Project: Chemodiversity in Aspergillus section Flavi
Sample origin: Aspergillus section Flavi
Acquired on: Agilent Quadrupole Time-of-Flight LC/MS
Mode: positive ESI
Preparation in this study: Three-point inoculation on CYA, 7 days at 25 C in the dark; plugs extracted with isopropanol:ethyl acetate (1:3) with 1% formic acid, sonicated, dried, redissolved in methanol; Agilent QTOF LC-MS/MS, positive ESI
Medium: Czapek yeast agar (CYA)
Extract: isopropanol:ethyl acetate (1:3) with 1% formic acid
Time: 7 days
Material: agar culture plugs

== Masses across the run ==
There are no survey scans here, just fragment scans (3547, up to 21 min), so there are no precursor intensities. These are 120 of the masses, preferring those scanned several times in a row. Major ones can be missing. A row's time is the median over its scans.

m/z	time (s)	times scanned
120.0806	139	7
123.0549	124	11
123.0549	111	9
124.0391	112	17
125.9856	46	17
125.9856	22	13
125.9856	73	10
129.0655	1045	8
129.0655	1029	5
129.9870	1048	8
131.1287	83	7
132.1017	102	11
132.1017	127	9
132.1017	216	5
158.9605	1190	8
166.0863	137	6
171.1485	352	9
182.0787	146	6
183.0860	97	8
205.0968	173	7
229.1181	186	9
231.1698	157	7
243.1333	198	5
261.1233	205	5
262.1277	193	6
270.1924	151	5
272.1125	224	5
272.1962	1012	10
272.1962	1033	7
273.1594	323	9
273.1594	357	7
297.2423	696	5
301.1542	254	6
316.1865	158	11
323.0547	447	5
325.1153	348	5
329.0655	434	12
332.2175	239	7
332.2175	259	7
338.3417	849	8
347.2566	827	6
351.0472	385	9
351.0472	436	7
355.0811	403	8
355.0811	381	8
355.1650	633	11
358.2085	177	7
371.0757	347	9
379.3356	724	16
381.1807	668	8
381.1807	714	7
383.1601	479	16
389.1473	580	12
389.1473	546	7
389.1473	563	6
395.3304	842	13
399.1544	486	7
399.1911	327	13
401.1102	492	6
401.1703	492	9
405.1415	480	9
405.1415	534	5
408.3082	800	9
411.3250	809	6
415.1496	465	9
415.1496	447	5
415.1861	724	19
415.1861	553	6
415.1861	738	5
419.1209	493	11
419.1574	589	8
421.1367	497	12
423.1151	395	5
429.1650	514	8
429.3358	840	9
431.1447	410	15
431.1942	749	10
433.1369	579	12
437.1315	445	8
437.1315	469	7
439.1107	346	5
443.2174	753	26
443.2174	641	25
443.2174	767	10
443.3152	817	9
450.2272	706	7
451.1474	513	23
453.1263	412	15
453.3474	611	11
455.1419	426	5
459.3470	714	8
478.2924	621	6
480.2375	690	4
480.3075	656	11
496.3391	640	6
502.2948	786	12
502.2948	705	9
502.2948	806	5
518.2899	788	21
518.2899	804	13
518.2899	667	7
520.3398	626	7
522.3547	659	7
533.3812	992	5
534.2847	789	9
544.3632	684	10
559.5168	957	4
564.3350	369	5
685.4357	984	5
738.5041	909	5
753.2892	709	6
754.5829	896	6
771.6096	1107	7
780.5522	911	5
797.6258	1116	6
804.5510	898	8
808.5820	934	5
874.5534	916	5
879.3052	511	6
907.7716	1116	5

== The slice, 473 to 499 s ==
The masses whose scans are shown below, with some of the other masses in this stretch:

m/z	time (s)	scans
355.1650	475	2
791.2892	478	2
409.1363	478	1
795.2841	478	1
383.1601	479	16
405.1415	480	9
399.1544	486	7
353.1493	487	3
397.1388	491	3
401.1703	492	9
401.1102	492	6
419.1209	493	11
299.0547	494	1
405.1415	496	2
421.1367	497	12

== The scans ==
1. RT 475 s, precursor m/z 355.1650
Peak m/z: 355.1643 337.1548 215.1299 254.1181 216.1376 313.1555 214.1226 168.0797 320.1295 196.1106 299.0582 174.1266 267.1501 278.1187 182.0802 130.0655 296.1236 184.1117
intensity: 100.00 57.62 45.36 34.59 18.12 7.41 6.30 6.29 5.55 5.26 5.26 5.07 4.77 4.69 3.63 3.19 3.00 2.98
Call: Composition C20H23N2O4+; not identified further. Estimated probability 1.00.
Fragment ions:
- 130.0655 = C9H8N+
- 168.0797 = C12H10N+
- 174.1266 = C12H16N+
- 182.0802 = C9H12NO3+
- 184.1117 = C13H14N+
- 214.1226 = C14H16NO+
- 215.1299 = C14H17NO+•
- 216.1376 = C14H18NO+
- 254.1181 = C16H16NO2+
- 267.1501 = C17H19N2O+
- 313.1555 = C18H21N2O3+
- 337.1548 = C20H21N2O3+
- 355.1643 = precursor

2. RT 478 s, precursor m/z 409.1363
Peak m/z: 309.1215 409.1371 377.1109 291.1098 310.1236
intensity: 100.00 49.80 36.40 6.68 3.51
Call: Ion formula probably C20H22N2NaO6+. Estimated probability 0.54.
Fragment ions:
- 291.1098 = C16H16N2NaO2+
- 377.1109 = C19H18N2NaO5+
- 409.1371 = precursor

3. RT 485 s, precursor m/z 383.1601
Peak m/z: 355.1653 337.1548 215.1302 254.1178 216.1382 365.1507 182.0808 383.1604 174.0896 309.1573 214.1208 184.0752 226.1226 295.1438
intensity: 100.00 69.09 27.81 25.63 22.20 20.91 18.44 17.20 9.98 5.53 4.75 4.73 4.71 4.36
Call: Composition C21H23N2O5+; not identified further. Estimated probability 1.00.
Fragment ions:
- 182.0808 = C9H12NO3+
- 184.0752 = C12H10NO+
- 215.1302 = C14H17NO+•
- 216.1382 = C14H18NO+
- 226.1226 = C15H16NO+
- 254.1178 = C16H16NO2+
- 295.1438 = C18H19N2O2+
- 337.1548 = C20H21N2O3+
- 355.1653 = C20H23N2O4+
- 365.1507 = C21H21N2O4+
- 383.1604 = precursor

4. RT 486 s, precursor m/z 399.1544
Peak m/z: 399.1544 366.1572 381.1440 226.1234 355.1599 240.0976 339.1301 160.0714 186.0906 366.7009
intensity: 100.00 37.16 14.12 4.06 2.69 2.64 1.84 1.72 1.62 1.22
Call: Composition C21H23N2O6+; not identified further. This scan alone may not settle the call.

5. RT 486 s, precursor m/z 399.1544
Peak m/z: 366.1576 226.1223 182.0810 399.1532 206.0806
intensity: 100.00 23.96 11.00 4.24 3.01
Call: Ion formula probably C21H23N2O6+. This scan alone may not settle the call.

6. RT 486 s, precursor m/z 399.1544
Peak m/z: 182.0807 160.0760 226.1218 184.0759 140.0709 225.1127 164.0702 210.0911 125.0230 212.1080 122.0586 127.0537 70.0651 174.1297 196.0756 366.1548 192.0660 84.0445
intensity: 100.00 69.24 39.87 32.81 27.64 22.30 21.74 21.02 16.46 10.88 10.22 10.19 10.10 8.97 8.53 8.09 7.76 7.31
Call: Ranked ion formulas (unconfirmed): C21H23N2O6+ 0.64. The first would be C21H22N2O6 as [M+H]+. If C21H23N2O6+: peaks explained: 226.1218 C15H16NO+, 225.1127 C12H17O4+, 210.0911 C14H12NO+, 196.0756 C13H10NO+, 192.0660 C10H10NO3+, 184.0759 C12H10NO+, 182.0807 C9H12NO3+, 164.0702 C9H10NO2+, 160.0760 C10H10NO+, 140.0709 C7H10NO2+, 127.0537 C10H7+, 125.0230 C6H5O3+, 84.0445 C4H6NO+, 70.0651 C4H8N+. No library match.

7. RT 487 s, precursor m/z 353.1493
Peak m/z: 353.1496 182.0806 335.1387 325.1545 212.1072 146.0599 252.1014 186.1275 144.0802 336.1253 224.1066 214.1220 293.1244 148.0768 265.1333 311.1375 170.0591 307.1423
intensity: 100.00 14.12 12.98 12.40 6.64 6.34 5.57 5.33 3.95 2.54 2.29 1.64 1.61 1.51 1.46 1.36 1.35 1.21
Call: Likely formula C20H20N2O4 ([M+H]+, ion C20H21N2O4+). Estimated probability 0.94.
Fragment ions:
- 144.0802 = C10H10N+
- 146.0599 = C9H8NO+
- 170.0591 = C11H8NO+
- 182.0806 = C9H12NO3+
- 186.1275 = C13H16N+
- 212.1072 = C14H14NO+
- 214.1220 = C14H16NO+
- 224.1066 = C15H14NO+
- 252.1014 = C16H14NO2+
- 265.1333 = C17H17N2O+
- 307.1423 = C19H19N2O2+
- 311.1375 = C18H19N2O3+
- 325.1545 = C19H21N2O3+
- 335.1387 = C20H19N2O3+
- 353.1496 = precursor

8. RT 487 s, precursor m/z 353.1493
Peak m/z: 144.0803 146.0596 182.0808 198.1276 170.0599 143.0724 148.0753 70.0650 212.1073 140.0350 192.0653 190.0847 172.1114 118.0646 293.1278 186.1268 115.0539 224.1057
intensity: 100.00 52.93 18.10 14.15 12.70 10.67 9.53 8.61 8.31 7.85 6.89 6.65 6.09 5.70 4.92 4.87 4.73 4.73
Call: Likely formula C20H20N2O4 ([M+H]+, ion C20H21N2O4+). Estimated probability 0.94.
Fragment ions:
- 70.0650 = C4H8N+
- 115.0539 = C9H7+
- 118.0646 = C8H8N+
- 140.0350 = C6H6NO3+
- 143.0724 = C10H9N+•
- 144.0803 = C10H10N+
- 146.0596 = C9H8NO+
- 148.0753 = C9H10NO+
- 170.0599 = C11H8NO+
- 172.1114 = C12H14N+
- 182.0808 = C9H12NO3+
- 186.1268 = C13H16N+
- 192.0653 = C10H10NO3+
- 198.1276 = C14H16N+
- 212.1073 = C14H14NO+
- 224.1057 = C15H14NO+
- 293.1278 = C18H17N2O2+

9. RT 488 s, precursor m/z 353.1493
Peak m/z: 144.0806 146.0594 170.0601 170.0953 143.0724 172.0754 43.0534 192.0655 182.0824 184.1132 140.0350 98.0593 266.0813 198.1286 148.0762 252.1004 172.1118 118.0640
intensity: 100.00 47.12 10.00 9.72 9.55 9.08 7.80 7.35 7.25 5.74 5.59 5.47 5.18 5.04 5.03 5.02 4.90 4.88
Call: Likely formula C20H20N2O4 ([M+H]+, ion C20H21N2O4+). Estimated probability 0.93.
Fragment ions:
- 43.0534 = C3H7+
- 98.0593 = C5H8NO+
- 118.0640 = C8H8N+
- 140.0350 = C6H6NO3+
- 144.0806 = C10H10N+
- 146.0594 = C9H8NO+
- 148.0762 = C9H10NO+
- 170.0601 = C11H8NO+
- 170.0953 = C12H12N+
- 172.0754 = C11H10NO+
- 172.1118 = C12H14N+
- 192.0655 = C10H10NO3+
- 252.1004 = C16H14NO2+
- 266.0813 = C16H12NO3+

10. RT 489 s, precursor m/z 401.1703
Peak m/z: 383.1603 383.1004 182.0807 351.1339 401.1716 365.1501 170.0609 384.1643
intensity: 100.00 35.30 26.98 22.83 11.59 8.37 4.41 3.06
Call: Likely formula C21H24N2O6 ([M+H]+, ion C21H25N2O6+). Estimated probability 0.94.
Fragment ions:
- 182.0807 = C9H12NO3+
- 351.1339 = C20H19N2O4+
- 365.1501 = C21H21N2O4+
- 383.1603 = C21H23N2O5+
- 401.1716 = precursor

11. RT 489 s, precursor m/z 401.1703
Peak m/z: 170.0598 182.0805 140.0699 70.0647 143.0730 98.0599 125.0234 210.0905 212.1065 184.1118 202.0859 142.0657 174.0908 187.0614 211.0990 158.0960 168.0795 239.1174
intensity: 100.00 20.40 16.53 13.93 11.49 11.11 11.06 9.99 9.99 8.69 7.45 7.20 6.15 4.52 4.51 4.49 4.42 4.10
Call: Likely formula C21H24N2O6 ([M+H]+, ion C21H25N2O6+). This scan alone may not settle the call. Estimated probability 0.88.
Fragment ions:
- 70.0647 = C4H8N+
- 98.0599 = C5H8NO+
- 125.0234 = C6H5O3+
- 140.0699 = C7H10NO2+
- 142.0657 = C10H8N+
- 143.0730 = C10H9N+•
- 158.0960 = C11H12N+
- 170.0598 = C11H8NO+
- 174.0908 = C11H12NO+
- 182.0805 = C9H12NO3+
- 184.1118 = C13H14N+
- 202.0859 = C12H12NO2+
- 210.0905 = C14H12NO+
- 212.1065 = C14H14NO+
- 239.1174 = C15H15N2O+

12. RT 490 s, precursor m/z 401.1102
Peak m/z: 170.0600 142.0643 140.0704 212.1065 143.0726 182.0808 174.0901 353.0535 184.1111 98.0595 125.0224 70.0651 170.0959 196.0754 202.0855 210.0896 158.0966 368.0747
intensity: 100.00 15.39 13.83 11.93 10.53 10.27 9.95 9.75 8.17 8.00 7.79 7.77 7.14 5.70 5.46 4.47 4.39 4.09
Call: Ranked ion formulas (unconfirmed): C16H22N2O8P+ 0.77; C18H17N4O7+ 0.10. The first would be C16H21N2O8P as [M+H]+. If C16H22N2O8P+: assigned ions: 353.0535 C14H14N2O7P+, 212.1065 C14H14NO+, 210.0896 C7H17NO4P+, 202.0855 C12H12NO2+, 196.0754 C13H10NO+, 184.1111 C13H14N+, 182.0808 C9H12NO3+, 174.0901 C11H12NO+, 170.0959 C12H12N+, 170.0600 C11H8NO+, 158.0966 C11H12N+, 142.0643 C10H8N+, 140.0704 C7H10NO2+, 125.0224 C6H5O3+, 98.0595 C5H8NO+, 70.0651 C4H8N+. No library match.

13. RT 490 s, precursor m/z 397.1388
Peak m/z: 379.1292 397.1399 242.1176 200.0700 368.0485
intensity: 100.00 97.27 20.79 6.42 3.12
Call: Ion formula probably C21H21N2O6+. Estimated probability 0.75.
Fragment ions:
- 200.0700 = C12H10NO2+
- 242.1176 = C15H16NO2+
- 379.1292 = C21H19N2O5+
- 397.1399 = precursor

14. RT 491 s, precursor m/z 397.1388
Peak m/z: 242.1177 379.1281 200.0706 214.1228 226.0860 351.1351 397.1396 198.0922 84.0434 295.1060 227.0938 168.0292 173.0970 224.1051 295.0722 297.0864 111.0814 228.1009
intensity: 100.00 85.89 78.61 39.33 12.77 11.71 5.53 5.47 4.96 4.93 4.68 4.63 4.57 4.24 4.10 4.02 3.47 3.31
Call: Likely formula C21H20N2O6 ([M+H]+, ion C21H21N2O6+). Estimated probability 0.92.
Fragment ions:
- 84.0434 = C4H6NO+
- 168.0292 = C7H6NO4+
- 200.0706 = C12H10NO2+
- 214.1228 = C14H16NO+
- 226.0860 = C14H12NO2+
- 242.1177 = C15H16NO2+
- 295.0722 = C16H11N2O4+
- 295.1060 = C17H15N2O3+
- 297.0864 = C16H13N2O4+
- 351.1351 = C20H19N2O4+
- 379.1281 = C21H19N2O5+
- 397.1396 = precursor

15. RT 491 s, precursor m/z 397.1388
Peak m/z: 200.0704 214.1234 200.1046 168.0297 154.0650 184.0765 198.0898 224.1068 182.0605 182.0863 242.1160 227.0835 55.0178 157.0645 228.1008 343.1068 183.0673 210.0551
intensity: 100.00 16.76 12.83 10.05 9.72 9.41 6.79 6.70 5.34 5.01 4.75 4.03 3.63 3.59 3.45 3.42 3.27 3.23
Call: Likely formula C21H20N2O6 ([M+H]+, ion C21H21N2O6+). This scan alone may not settle the call. Estimated probability 0.86.
Fragment ions:
- 154.0650 = C11H8N+
- 168.0297 = C7H6NO4+
- 182.0605 = C12H8NO+
- 200.0704 = C12H10NO2+
- 214.1234 = C14H16NO+
- 224.1068 = C15H14NO+

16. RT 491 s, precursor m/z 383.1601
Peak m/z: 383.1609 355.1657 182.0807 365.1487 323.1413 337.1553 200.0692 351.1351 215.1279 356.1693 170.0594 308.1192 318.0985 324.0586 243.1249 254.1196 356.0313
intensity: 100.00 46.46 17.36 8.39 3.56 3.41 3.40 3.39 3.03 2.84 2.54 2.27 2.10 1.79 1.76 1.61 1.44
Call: Likely formula C21H22N2O5 ([M+H]+, ion C21H23N2O5+). This scan alone may not settle the call. Estimated probability 0.91.
Fragment ions:
- 170.0594 = C11H8NO+
- 182.0807 = C9H12NO3+
- 337.1553 = C20H21N2O3+
- 351.1351 = C20H19N2O4+
- 355.1657 = C20H23N2O4+
- 365.1487 = C21H21N2O4+
- 383.1609 = precursor
Ranked candidates for C21H22N2O5 [M+H]+:
- 0.29 3-hydroxysperadine A, CC(O)=C1C(=O)C2C3C(Cc4cccc5c4C3(O)C(=O)N5C)C(C)(C)N2C1=O
- 0.71 none of these

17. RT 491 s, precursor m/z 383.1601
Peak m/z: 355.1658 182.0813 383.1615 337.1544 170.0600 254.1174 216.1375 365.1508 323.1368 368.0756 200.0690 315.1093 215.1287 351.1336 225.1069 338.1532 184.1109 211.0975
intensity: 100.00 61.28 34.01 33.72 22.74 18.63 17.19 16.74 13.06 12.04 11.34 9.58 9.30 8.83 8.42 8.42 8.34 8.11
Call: Likely formula C21H22N2O5 ([M+H]+, ion C21H23N2O5+). Estimated probability 0.70.
Fragment ions:
- 170.0600 = C11H8NO+
- 182.0813 = C9H12NO3+
- 184.1109 = C13H14N+
- 216.1375 = C14H18NO+
- 254.1174 = C16H16NO2+
- 337.1544 = C20H21N2O3+
- 351.1336 = C20H19N2O4+
- 355.1658 = C20H23N2O4+
- 365.1508 = C21H21N2O4+
- 383.1615 = precursor

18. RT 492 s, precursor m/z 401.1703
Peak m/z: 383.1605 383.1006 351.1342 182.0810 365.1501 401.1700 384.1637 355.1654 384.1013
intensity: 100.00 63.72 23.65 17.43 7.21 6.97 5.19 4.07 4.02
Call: Likely formula C21H24N2O6 ([M+H]+, ion C21H25N2O6+). Estimated probability 0.94.
Fragment ions:
- 182.0810 = C9H12NO3+
- 351.1342 = C20H19N2O4+
- 355.1654 = C20H23N2O4+
- 365.1501 = C21H21N2O4+
- 383.1605 = C21H23N2O5+
- 401.1700 = precursor

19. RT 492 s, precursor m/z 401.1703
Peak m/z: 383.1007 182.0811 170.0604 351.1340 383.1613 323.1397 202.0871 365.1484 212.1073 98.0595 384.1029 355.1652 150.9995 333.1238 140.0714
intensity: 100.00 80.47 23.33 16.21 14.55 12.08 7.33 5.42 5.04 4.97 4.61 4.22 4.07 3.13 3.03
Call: Likely formula C21H24N2O6 ([M+H]+, ion C21H25N2O6+). Estimated probability 0.92.
Fragment ions:
- 98.0595 = C5H8NO+
- 170.0604 = C11H8NO+
- 182.0811 = C9H12NO3+
- 212.1073 = C14H14NO+
- 323.1397 = C19H19N2O3+
- 351.1340 = C20H19N2O4+
- 355.1652 = C20H23N2O4+
- 365.1484 = C21H21N2O4+
- 383.1613 = C21H23N2O5+

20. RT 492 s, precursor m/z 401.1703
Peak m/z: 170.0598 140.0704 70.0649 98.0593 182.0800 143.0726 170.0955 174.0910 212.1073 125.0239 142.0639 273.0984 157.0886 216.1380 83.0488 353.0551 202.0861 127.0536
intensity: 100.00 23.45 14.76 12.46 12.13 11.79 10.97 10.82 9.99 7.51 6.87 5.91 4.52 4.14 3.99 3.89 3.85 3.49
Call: Likely formula C21H24N2O6 ([M+H]+, ion C21H25N2O6+). This scan alone may not settle the call. Estimated probability 0.88.
Fragment ions:
- 70.0649 = C4H8N+
- 98.0593 = C5H8NO+
- 125.0239 = C6H5O3+
- 140.0704 = C7H10NO2+
- 142.0639 = C10H8N+
- 143.0726 = C10H9N+•
- 170.0598 = C11H8NO+
- 170.0955 = C12H12N+
- 174.0910 = C11H12NO+
- 182.0800 = C9H12NO3+
- 212.1073 = C14H14NO+
- 216.1380 = C14H18NO+

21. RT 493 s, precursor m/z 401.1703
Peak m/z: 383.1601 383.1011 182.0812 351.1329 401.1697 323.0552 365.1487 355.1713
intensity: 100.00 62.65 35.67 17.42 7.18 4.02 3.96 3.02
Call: Likely formula C21H24N2O6 ([M+H]+, ion C21H25N2O6+). Estimated probability 0.93.
Fragment ions:
- 182.0812 = C9H12NO3+
- 351.1329 = C20H19N2O4+
- 383.1601 = C21H23N2O5+
- 401.1697 = precursor

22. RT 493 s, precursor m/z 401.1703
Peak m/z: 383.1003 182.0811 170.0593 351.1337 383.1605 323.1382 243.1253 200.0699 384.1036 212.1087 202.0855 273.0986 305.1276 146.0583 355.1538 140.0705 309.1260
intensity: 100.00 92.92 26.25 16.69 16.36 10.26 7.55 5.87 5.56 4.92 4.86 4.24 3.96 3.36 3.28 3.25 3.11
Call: Likely formula C21H24N2O6 ([M+H]+, ion C21H25N2O6+). Estimated probability 0.91.
Fragment ions:
- 170.0593 = C11H8NO+
- 182.0811 = C9H12NO3+
- 200.0699 = C12H10NO2+
- 202.0855 = C12H12NO2+
- 323.1382 = C19H19N2O3+
- 351.1337 = C20H19N2O4+
- 383.1605 = C21H23N2O5+

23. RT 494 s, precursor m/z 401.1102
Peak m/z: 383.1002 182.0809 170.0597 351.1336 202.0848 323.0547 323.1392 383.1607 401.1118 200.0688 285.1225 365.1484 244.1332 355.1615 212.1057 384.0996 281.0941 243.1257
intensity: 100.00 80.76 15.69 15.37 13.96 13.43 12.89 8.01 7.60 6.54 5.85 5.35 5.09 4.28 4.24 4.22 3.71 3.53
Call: Neutral losses: H2O to 383.1002. Ranked ion formulas (unconfirmed): C21H18N2NaO5+ 0.70; C17H22ClN2O7+ 0.09. The first would be C21H18N2O5 as [M+Na]+. If C21H18N2NaO5+: fragment formulas: 383.1002 C21H16N2NaO4+, 212.1057 C14H14NO+, 200.0688 C10H11NNaO2+, 182.0809 C9H12NO3+, 170.0597 C11H8NO+. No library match.

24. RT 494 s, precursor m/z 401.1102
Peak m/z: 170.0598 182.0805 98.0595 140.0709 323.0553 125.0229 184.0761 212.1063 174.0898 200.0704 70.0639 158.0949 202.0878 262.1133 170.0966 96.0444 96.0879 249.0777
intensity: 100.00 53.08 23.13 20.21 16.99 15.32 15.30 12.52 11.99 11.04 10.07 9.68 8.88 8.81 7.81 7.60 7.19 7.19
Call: Fragments with one fitting formula: 170.0966 C12H12N+, 140.0709 C7H10NO2+, 96.0444 C5H6NO+. No formula scored well. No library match.

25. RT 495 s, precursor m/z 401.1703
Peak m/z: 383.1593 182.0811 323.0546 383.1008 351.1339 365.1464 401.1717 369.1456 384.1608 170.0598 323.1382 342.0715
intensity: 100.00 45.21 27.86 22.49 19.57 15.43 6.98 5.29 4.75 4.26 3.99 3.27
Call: Likely formula C21H24N2O6 ([M+H]+, ion C21H25N2O6+). Estimated probability 0.92.
Fragment ions:
- 170.0598 = C11H8NO+
- 182.0811 = C9H12NO3+
- 351.1339 = C20H19N2O4+
- 369.1456 = C20H21N2O5+
- 383.1593 = C21H23N2O5+
- 401.1717 = precursor

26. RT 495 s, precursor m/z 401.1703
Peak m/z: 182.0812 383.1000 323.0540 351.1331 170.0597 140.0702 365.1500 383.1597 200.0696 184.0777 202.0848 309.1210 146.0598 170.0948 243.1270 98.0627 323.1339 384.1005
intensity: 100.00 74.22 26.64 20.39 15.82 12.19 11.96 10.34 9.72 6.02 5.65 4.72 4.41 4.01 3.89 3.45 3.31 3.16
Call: Likely formula C21H24N2O6 ([M+H]+, ion C21H25N2O6+). Estimated probability 0.90.
Fragment ions:
- 140.0702 = C7H10NO2+
- 146.0598 = C9H8NO+
- 170.0597 = C11H8NO+
- 182.0812 = C9H12NO3+
- 200.0696 = C12H10NO2+
- 351.1331 = C20H19N2O4+
- 365.1500 = C21H21N2O4+
- 383.1597 = C21H23N2O5+

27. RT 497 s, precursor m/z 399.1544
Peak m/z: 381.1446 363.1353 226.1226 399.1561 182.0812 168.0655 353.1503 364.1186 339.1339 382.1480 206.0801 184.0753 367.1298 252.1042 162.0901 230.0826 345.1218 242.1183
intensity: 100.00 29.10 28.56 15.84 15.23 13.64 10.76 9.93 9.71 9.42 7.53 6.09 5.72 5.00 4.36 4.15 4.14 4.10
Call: Likely formula C21H22N2O6 ([M+H]+, ion C21H23N2O6+). Estimated probability 0.93.
Fragment ions:
- 168.0655 = C8H10NO3+
- 182.0812 = C9H12NO3+
- 184.0753 = C12H10NO+
- 206.0801 = C11H12NO3+
- 226.1226 = C15H16NO+
- 242.1183 = C15H16NO2+
- 339.1339 = C19H19N2O4+
- 345.1218 = C21H17N2O3+
- 353.1503 = C20H21N2O4+
- 364.1186 = C21H18NO5+
- 367.1298 = C20H19N2O5+
- 381.1446 = C21H21N2O5+
- 399.1561 = precursor

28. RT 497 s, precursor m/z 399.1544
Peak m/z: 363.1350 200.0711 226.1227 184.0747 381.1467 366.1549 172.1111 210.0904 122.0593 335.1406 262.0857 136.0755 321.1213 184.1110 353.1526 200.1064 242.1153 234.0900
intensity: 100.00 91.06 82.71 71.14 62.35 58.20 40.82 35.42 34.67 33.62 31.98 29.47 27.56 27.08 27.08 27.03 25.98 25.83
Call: C21H23N2O6+ fits the precursor's mass; [M+H]+ of C21H22N2O6. Structure not assigned.
Fragment ions:
- 122.0593 = C7H8NO+
- 136.0755 = C8H10NO+
- 172.1111 = C12H14N+
- 184.0747 = C12H10NO+
- 184.1110 = C13H14N+
- 200.0711 = C12H10NO2+
- 200.1064 = C13H14NO+
- 210.0904 = C14H12NO+
- 226.1227 = C15H16NO+
- 234.0900 = C16H12NO+
- 242.1153 = C12H18O5+•
- 262.0857 = C17H12NO2+
- 321.1213 = C16H19NO6+•
- 363.1350 = C21H19N2O4+

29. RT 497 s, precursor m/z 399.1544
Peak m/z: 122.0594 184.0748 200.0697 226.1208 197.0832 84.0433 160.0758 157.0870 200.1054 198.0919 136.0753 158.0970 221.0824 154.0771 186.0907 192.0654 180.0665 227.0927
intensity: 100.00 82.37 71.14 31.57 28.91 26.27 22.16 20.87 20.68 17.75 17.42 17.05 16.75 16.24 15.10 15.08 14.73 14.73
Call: Fragments with one fitting formula: 158.0970 C11H12N+. No formula scored well. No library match.

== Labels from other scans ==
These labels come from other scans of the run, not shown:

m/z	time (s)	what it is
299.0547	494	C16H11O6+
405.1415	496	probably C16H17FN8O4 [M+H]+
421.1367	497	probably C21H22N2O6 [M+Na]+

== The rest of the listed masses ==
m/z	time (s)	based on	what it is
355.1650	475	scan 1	C20H23N2O4+
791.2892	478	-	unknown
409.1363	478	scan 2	tentatively C20H22N2NaO6+
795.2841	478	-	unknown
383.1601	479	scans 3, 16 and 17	probably C21H22N2O5 [M+H]+
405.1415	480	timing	probably [M+Na]+ of the molecule that gives 383.1601 (C21H22N2O5)
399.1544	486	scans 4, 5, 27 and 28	probably C21H22N2O6 [M+H]+
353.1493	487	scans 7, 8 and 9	probably C20H20N2O4 [M+H]+
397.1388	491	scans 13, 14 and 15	probably C21H20N2O6 [M+H]+
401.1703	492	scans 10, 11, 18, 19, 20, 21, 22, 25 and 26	probably C21H24N2O6 [M+H]+
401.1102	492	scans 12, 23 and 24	unknown
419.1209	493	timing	probably [M+Na]+ of the molecule that gives 397.1388 (C21H20N2O6)

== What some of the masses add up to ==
- At 479 s, 2 masses probably come from one molecule, C21H22N2O5: 383.1601 [M+H]+ and 405.1415 [M+Na]+.
- At 491 s, 2 masses probably come from one molecule, C21H20N2O6: 397.1388 [M+H]+ and 419.1209 [M+Na]+.